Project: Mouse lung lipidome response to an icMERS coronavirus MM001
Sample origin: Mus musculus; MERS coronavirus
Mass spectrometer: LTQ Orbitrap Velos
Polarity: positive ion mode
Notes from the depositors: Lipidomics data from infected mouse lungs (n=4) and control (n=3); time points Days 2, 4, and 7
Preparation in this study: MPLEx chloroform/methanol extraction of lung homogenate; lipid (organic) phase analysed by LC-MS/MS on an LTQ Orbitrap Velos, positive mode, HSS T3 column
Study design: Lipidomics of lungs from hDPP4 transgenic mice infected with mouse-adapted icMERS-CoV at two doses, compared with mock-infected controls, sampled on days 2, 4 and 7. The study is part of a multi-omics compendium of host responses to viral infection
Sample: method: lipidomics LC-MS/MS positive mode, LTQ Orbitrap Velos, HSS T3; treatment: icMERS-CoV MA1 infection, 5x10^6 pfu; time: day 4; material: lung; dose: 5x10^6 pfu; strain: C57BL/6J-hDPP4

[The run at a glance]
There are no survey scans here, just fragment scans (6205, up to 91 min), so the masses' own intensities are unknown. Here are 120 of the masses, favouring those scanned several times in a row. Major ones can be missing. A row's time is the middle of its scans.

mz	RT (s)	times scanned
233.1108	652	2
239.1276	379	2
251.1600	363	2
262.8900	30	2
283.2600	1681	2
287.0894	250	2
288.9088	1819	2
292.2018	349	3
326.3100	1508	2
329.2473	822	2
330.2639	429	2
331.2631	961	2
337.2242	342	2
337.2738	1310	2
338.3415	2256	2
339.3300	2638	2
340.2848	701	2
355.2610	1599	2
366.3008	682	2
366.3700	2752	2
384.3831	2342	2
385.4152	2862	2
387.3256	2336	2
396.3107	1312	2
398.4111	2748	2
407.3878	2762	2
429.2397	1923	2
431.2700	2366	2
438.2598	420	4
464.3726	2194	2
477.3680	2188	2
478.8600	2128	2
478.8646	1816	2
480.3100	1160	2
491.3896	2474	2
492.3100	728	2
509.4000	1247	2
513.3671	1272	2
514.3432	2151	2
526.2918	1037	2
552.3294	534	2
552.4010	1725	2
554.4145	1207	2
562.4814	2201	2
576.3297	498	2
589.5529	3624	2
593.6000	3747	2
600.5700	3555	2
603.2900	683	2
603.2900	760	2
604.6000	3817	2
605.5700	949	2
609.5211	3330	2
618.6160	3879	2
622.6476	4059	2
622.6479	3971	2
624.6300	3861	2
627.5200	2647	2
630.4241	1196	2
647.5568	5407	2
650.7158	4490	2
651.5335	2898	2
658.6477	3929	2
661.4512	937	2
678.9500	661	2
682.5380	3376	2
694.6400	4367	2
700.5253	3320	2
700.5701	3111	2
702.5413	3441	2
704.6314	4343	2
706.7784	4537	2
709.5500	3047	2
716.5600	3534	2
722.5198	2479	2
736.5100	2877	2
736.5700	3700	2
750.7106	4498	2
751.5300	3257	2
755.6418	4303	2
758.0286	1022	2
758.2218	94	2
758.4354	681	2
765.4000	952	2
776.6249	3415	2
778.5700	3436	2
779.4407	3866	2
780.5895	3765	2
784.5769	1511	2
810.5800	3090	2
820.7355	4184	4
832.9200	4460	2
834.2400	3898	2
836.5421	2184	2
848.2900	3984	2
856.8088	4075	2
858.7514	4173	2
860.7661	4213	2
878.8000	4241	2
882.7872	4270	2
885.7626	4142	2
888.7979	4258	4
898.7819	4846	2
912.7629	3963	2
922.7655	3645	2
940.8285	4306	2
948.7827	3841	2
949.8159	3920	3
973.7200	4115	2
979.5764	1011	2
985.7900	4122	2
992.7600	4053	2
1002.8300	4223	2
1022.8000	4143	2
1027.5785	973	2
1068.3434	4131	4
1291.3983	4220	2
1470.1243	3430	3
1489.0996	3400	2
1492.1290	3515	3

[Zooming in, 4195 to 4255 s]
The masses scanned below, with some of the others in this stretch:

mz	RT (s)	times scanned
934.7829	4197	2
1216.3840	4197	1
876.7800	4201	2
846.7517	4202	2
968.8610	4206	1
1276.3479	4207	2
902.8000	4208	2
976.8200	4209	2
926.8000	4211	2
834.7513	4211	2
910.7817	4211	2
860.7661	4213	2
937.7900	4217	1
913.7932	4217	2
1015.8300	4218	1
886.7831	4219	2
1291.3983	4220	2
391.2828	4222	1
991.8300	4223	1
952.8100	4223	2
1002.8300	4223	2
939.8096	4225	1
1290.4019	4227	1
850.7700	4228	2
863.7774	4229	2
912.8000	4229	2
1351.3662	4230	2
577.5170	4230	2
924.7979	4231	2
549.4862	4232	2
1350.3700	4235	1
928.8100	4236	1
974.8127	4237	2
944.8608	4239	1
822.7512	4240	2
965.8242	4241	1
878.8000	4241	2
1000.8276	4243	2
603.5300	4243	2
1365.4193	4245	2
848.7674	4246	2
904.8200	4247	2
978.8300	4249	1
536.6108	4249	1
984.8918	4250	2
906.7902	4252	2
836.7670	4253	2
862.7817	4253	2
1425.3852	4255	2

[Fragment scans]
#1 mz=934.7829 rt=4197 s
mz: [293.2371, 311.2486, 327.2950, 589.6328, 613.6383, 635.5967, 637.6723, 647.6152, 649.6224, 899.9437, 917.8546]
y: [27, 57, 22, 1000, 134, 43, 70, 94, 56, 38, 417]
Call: The ion is C60H104NO6+. A better scan would help confirm this.

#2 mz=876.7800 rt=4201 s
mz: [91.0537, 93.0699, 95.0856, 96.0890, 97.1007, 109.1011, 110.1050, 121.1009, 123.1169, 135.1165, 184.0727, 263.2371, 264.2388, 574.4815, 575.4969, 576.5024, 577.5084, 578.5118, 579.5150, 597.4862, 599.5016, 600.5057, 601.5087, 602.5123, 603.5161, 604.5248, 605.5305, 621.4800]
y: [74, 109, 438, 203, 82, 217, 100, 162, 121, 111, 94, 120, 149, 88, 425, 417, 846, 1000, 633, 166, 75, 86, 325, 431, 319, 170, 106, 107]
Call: By mass alone: 135.1165 C10H15+, 123.1169 C9H15+, 121.1009 C9H13+, 109.1011 C8H13+, 97.1007 C7H13+, 95.0856 C7H11+, 93.0699 C7H9+, 91.0537 C7H7+. No formula scored well. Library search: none.

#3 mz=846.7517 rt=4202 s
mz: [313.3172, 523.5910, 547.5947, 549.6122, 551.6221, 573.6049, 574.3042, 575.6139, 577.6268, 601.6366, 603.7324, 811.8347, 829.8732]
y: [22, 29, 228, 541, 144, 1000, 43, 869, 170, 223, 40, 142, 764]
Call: The ion is C53H100NO6+. A better scan would help confirm this.

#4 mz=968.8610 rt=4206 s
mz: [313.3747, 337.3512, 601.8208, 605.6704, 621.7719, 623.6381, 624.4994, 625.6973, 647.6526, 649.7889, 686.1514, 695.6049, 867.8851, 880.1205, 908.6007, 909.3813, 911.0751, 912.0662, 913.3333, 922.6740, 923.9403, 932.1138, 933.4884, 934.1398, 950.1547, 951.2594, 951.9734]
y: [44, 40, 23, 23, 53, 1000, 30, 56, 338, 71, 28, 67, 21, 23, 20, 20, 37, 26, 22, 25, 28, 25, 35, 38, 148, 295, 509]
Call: The ion is C62H114NO6+.
Annotated peaks: m/z 647.6526 C47H83+

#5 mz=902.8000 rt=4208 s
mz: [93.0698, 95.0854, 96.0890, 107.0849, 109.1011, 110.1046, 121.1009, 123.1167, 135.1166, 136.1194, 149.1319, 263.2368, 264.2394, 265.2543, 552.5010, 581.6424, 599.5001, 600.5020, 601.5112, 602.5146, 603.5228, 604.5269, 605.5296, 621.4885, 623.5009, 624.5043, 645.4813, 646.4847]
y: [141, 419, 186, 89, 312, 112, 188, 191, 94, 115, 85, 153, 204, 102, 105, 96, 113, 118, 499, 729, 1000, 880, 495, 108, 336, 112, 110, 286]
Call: By mass alone: 149.1319 C11H17+, 135.1166 C10H15+, 123.1167 C9H15+, 121.1009 C9H13+, 109.1011 C8H13+, 95.0854 C7H11+, 93.0698 C7H9+. No formula scored well. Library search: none.

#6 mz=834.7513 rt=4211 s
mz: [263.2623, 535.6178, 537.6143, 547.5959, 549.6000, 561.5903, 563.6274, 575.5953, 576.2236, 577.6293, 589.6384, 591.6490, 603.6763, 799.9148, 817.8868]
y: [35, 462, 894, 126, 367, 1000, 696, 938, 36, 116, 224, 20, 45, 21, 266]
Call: The ion is C52H100NO6+. A better scan would help confirm this.

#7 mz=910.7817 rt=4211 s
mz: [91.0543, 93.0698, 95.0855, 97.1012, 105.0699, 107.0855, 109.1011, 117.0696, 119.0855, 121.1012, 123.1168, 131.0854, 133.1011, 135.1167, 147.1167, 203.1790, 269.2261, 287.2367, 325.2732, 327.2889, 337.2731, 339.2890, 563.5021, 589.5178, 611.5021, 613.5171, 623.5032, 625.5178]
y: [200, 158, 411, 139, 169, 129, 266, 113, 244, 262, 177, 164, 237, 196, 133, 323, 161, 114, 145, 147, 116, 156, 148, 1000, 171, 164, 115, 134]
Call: triacylglycerol; TG 55:6; C58H100O6; [M+NH4]+. Only the total of carbons and double bonds is known.
Annotated peaks: m/z 91.0543 C7H7+ | m/z 93.0698 C7H9+ | m/z 95.0855 C7H11+ | m/z 97.1012 C7H13+ | m/z 105.0699 C8H9+ | m/z 107.0855 C8H11+ | m/z 109.1011 C8H13+ | m/z 117.0696 C9H9+ | m/z 119.0855 C9H11+ | m/z 121.1012 C9H13+ | m/z 123.1168 C9H15+ | m/z 131.0854 C10H11+ | m/z 133.1011 C10H13+ | m/z 135.1167 C10H15+ | m/z 147.1167 C11H15+ | m/z 203.1790 C15H23+ | m/z 269.2261 C20H29+ | m/z 287.2367 C20H31O+ | m/z 325.2732 C20H37O3+ | m/z 327.2889 C20H39O3+ | m/z 337.2731 C21H37O3+ | m/z 339.2890 C21H39O3+ | m/z 563.5021 C36H67O4+ | m/z 589.5178 C38H69O4+ | m/z 611.5021 C40H67O4+ | m/z 613.5171 C40H69O4+ | m/z 623.5032 C41H67O4+ | m/z 625.5178 C41H69O4+

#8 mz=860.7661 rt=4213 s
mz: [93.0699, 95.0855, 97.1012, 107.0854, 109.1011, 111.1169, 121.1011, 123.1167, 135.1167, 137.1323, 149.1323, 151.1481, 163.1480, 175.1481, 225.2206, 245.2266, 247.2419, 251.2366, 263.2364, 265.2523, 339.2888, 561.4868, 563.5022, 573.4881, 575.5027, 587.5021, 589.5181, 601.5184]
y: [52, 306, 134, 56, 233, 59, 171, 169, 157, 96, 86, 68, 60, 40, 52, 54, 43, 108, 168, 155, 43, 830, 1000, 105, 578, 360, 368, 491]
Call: Lipid: TG 51:3 (C54H98O6, [M+NH4]+).
Annotated peaks: m/z 93.0699 C7H9+ | m/z 95.0855 C7H11+ | m/z 97.1012 C7H13+ | m/z 107.0854 C8H11+ | m/z 109.1011 C8H13+ | m/z 111.1169 C8H15+ | m/z 121.1011 C9H13+ | m/z 123.1167 C9H15+ | m/z 135.1167 C10H15+ | m/z 137.1323 C10H17+ | m/z 149.1323 C11H17+ | m/z 151.1481 C11H19+ | m/z 163.1480 C12H19+ | m/z 175.1481 C13H19+ | m/z 225.2206 C15H29O+ | m/z 245.2266 C18H29+ | m/z 247.2419 C18H31+ | m/z 251.2366 C17H31O+ | m/z 263.2364 C18H31O+ | m/z 265.2523 C18H33O+ | m/z 339.2888 C21H39O3+ | m/z 561.4868 C36H65O4+ | m/z 563.5022 C36H67O4+ | m/z 573.4881 C37H65O4+ | m/z 575.5027 C37H67O4+ | m/z 587.5021 C38H67O4+ | m/z 589.5181 C38H69O4+ | m/z 601.5184 C39H69O4+

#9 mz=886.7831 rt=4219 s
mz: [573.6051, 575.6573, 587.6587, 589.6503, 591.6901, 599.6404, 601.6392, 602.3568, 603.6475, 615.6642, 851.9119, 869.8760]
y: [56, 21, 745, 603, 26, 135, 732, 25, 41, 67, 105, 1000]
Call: The ion is C56H104NO6+. A better scan would help confirm this.

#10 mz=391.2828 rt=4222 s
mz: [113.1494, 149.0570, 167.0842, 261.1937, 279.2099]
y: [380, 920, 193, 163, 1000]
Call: Best ion formula, uncertain: C24H39O4+. Some main peaks are unassigned, so the spectrum may be mixed.

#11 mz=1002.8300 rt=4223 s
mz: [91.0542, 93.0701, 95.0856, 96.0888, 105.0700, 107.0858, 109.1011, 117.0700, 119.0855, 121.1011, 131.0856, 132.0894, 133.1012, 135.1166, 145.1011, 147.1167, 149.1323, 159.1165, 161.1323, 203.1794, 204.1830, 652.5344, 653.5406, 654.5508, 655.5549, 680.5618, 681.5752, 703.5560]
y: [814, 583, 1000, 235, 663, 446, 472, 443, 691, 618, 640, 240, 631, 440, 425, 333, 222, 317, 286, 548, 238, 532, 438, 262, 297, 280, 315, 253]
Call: By mass alone: 161.1323 C12H17+, 159.1165 C12H15+, 149.1323 C11H17+, 147.1167 C11H15+, 145.1011 C11H13+, 135.1166 C10H15+, 133.1012 C10H13+, 131.0856 C10H11+, 121.1011 C9H13+, 119.0855 C9H11+, 117.0700 C9H9+, 109.1011 C8H13+, 107.0858 C8H11+, 105.0700 C8H9+, 95.0856 C7H11+, 93.0701 C7H9+, 91.0542 C7H7+. No formula scored well. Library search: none.

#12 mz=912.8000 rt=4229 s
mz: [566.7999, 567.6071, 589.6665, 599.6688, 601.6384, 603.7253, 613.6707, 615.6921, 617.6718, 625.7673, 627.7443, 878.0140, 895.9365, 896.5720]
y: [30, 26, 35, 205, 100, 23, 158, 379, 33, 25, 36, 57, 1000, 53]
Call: Best ion formula, uncertain: C58H106NO6+. Some main peaks are unassigned, so the spectrum may be mixed.

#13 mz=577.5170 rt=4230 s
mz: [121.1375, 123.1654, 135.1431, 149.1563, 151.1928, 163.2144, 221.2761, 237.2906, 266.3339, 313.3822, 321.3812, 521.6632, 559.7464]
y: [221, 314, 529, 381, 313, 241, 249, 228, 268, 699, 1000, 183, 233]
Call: The ion is C37H69O4+. A better scan would help confirm this.

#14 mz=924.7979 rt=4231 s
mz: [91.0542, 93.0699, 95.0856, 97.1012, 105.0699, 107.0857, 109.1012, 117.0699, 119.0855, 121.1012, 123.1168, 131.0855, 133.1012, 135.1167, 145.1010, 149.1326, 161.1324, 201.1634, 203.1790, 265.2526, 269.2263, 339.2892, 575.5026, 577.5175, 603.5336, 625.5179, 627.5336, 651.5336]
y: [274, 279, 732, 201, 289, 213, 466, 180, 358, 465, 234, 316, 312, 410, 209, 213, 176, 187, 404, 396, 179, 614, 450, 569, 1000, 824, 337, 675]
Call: [M+NH4]+ of TG 56:6, C59H102O6 (rule-based lipid annotation).
Annotated peaks: m/z 91.0542 C7H7+ | m/z 93.0699 C7H9+ | m/z 95.0856 C7H11+ | m/z 97.1012 C7H13+ | m/z 105.0699 C8H9+ | m/z 107.0857 C8H11+ | m/z 109.1012 C8H13+ | m/z 117.0699 C9H9+ | m/z 119.0855 C9H11+ | m/z 121.1012 C9H13+ | m/z 123.1168 C9H15+ | m/z 131.0855 C10H11+ | m/z 133.1012 C10H13+ | m/z 135.1167 C10H15+ | m/z 145.1010 C11H13+ | m/z 149.1326 C11H17+ | m/z 161.1324 C12H17+ | m/z 201.1634 C15H21+ | m/z 203.1790 C15H23+ | m/z 265.2526 C18H33O+ | m/z 269.2263 C20H29+ | m/z 339.2892 C21H39O3+ | m/z 575.5026 C37H67O4+ | m/z 577.5175 C37H69O4+ | m/z 603.5336 C39H71O4+ | m/z 625.5179 C41H69O4+ | m/z 627.5336 C41H71O4+ | m/z 651.5336 C43H71O4+

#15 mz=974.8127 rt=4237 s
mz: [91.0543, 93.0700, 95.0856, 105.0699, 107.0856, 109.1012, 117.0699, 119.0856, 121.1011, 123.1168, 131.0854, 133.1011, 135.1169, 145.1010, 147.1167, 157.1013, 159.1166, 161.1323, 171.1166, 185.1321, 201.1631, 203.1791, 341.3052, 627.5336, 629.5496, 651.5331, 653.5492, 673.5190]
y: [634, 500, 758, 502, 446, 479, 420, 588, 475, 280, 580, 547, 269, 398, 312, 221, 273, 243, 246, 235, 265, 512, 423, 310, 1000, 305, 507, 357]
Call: triacylglycerol; TG 60:9; C63H104O6; [M+NH4]+. Only the total of carbons and double bonds is known.
Annotated peaks: m/z 91.0543 C7H7+ | m/z 93.0700 C7H9+ | m/z 95.0856 C7H11+ | m/z 105.0699 C8H9+ | m/z 107.0856 C8H11+ | m/z 109.1012 C8H13+ | m/z 117.0699 C9H9+ | m/z 119.0856 C9H11+ | m/z 121.1011 C9H13+ | m/z 123.1168 C9H15+ | m/z 131.0854 C10H11+ | m/z 133.1011 C10H13+ | m/z 135.1169 C10H15+ | m/z 145.1010 C11H13+ | m/z 147.1167 C11H15+ | m/z 157.1013 C12H13+ | m/z 159.1166 C12H15+ | m/z 161.1323 C12H17+ | m/z 171.1166 C13H15+ | m/z 185.1321 C14H17+ | m/z 201.1631 C15H21+ | m/z 203.1791 C15H23+ | m/z 341.3052 C21H41O3+ | m/z 627.5336 C41H71O4+ | m/z 629.5496 C41H73O4+ | m/z 651.5331 C43H71O4+ | m/z 653.5492 C43H73O4+ | m/z 673.5190 C45H69O4+

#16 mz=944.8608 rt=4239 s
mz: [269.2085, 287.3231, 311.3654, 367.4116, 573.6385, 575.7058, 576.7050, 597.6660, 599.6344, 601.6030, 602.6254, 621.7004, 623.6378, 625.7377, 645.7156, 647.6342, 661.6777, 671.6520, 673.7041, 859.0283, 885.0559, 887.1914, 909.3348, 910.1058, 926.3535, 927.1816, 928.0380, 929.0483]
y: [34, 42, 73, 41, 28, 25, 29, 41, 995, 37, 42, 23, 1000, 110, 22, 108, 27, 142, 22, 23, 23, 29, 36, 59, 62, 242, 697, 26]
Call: The ion is C60H114NO6+.
Annotated peaks: m/z 311.3654 C22H47+ | m/z 602.6254 C41H80NO+ | m/z 647.6342 C43H83O3+ | m/z 671.6520 C42H87O5+

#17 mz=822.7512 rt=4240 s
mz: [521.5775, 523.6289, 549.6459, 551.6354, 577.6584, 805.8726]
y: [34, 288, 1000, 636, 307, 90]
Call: The ion is C51H100NO6+. A better scan would help confirm this.

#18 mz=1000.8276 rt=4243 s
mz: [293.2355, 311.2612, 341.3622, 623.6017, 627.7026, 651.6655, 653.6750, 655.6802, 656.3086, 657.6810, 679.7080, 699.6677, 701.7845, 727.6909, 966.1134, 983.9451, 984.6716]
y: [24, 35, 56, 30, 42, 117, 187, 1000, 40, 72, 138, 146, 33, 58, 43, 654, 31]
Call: Best ion formula, uncertain: C65H110NO6+.

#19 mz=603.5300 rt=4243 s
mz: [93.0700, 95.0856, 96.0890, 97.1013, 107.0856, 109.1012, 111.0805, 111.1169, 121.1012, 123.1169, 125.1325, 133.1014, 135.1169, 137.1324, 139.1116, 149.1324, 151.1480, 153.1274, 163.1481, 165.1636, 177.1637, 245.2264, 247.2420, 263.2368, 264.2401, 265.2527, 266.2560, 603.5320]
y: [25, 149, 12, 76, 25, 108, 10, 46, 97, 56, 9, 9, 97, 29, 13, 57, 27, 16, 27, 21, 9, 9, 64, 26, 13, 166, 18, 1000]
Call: The ion is C39H71O4+.
Annotated peaks: m/z 93.0700 C7H9+ | m/z 95.0856 C7H11+ | m/z 97.1013 C7H13+ | m/z 107.0856 C8H11+ | m/z 109.1012 C8H13+ | m/z 111.0805 C7H11O+ | m/z 111.1169 C8H15+ | m/z 121.1012 C9H13+ | m/z 123.1169 C9H15+ | m/z 125.1325 C9H17+ | m/z 133.1014 C10H13+ | m/z 135.1169 C10H15+ | m/z 137.1324 C10H17+ | m/z 139.1116 C9H15O+ | m/z 149.1324 C11H17+ | m/z 151.1480 C11H19+ | m/z 153.1274 C10H17O+ | m/z 163.1481 C12H19+ | m/z 165.1636 C12H21+ | m/z 177.1637 C13H21+ | m/z 245.2264 C18H29+ | m/z 247.2420 C18H31+ | m/z 263.2368 C18H31O+ | m/z 265.2527 C18H33O+ | m/z 603.5320 precursor

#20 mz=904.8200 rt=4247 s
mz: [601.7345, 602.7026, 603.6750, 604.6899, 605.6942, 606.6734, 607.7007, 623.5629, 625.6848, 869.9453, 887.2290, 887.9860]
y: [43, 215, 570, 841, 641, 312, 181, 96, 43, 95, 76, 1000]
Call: Best ion formula, uncertain: C57H108NO6+. What was isolated is the M+2 isotope of that ion.

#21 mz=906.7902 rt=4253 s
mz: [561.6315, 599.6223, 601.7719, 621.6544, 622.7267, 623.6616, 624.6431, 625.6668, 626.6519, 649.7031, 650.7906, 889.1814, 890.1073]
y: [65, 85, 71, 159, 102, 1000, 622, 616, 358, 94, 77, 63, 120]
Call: Best ion formula, uncertain: C59H104NO5+. A better scan would help confirm this.
Annotated peaks: m/z 561.6315 C40H81+ | m/z 621.6544 C42H85O2+ | m/z 624.6431 C44H82N+ | m/z 625.6668 C45H85+

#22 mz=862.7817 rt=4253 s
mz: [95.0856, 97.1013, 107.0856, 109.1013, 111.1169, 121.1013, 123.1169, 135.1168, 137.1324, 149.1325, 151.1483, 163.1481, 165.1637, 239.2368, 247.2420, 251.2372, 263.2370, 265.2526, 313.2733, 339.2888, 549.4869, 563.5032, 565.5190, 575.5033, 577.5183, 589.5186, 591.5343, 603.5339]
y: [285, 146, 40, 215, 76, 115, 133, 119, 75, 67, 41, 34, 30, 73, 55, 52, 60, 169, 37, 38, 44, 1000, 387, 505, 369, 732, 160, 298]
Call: Level 3: TG 51:2 | C54H100O6 | [M+NH4]+. Only the total of carbons and double bonds is known.
Annotated peaks: m/z 95.0856 C7H11+ | m/z 97.1013 C7H13+ | m/z 107.0856 C8H11+ | m/z 109.1013 C8H13+ | m/z 111.1169 C8H15+ | m/z 121.1013 C9H13+ | m/z 123.1169 C9H15+ | m/z 135.1168 C10H15+ | m/z 137.1324 C10H17+ | m/z 149.1325 C11H17+ | m/z 151.1483 C11H19+ | m/z 239.2368 C16H31O+ | m/z 247.2420 C18H31+ | m/z 251.2372 C17H31O+ | m/z 263.2370 C18H31O+ | m/z 265.2526 C18H33O+ | m/z 549.4869 C35H65O4+ | m/z 563.5032 C36H67O4+ | m/z 565.5190 C36H69O4+ | m/z 575.5033 C37H67O4+ | m/z 577.5183 C37H69O4+ | m/z 589.5186 C38H69O4+ | m/z 591.5343 C38H71O4+ | m/z 603.5339 C39H71O4+

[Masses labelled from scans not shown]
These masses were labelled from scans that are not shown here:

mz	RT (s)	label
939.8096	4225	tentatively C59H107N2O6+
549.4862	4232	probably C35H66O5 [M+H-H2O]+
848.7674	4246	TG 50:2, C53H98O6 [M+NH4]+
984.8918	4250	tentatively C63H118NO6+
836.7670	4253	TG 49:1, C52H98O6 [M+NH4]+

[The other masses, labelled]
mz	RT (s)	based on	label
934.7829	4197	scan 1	probably C60H104NO6+
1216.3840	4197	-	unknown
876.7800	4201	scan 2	unknown
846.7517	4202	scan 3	probably C53H100NO6+
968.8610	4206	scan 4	C62H114NO6+
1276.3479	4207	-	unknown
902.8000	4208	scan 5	unknown
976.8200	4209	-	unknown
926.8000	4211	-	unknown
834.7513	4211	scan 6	probably C52H100NO6+
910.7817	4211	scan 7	TG 55:6, C58H100O6 [M+NH4]+
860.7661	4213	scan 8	TG 51:3, C54H98O6 [M+NH4]+
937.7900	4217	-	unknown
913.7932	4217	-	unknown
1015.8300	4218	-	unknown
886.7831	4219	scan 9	probably C56H104NO6+
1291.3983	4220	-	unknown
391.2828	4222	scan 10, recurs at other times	tentatively C24H39O4+ (the spectrum may be mixed) (perhaps background, or a peak's tail)
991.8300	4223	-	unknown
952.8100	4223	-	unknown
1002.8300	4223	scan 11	unknown
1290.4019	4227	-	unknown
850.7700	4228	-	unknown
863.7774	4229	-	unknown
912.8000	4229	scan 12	tentatively C58H106NO6+ (the spectrum may be mixed)
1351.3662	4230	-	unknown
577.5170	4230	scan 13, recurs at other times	probably C37H69O4+ (perhaps background, or a peak's tail)
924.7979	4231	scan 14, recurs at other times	TG 56:6, C59H102O6 [M+NH4]+ (perhaps background, or a peak's tail)
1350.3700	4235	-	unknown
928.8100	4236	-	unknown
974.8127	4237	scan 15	TG 60:9, C63H104O6 [M+NH4]+
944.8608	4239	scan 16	C60H114NO6+
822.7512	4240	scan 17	probably C51H100NO6+
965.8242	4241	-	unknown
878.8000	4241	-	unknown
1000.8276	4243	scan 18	tentatively C65H110NO6+
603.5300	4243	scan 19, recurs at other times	C39H71O4+ (perhaps background, or a peak's tail)
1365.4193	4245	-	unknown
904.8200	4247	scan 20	perhaps an isotope peak of C57H108NO6+
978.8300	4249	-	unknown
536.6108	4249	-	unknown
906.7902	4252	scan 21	tentatively C59H104NO5+
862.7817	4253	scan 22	TG 51:2, C54H100O6 [M+NH4]+
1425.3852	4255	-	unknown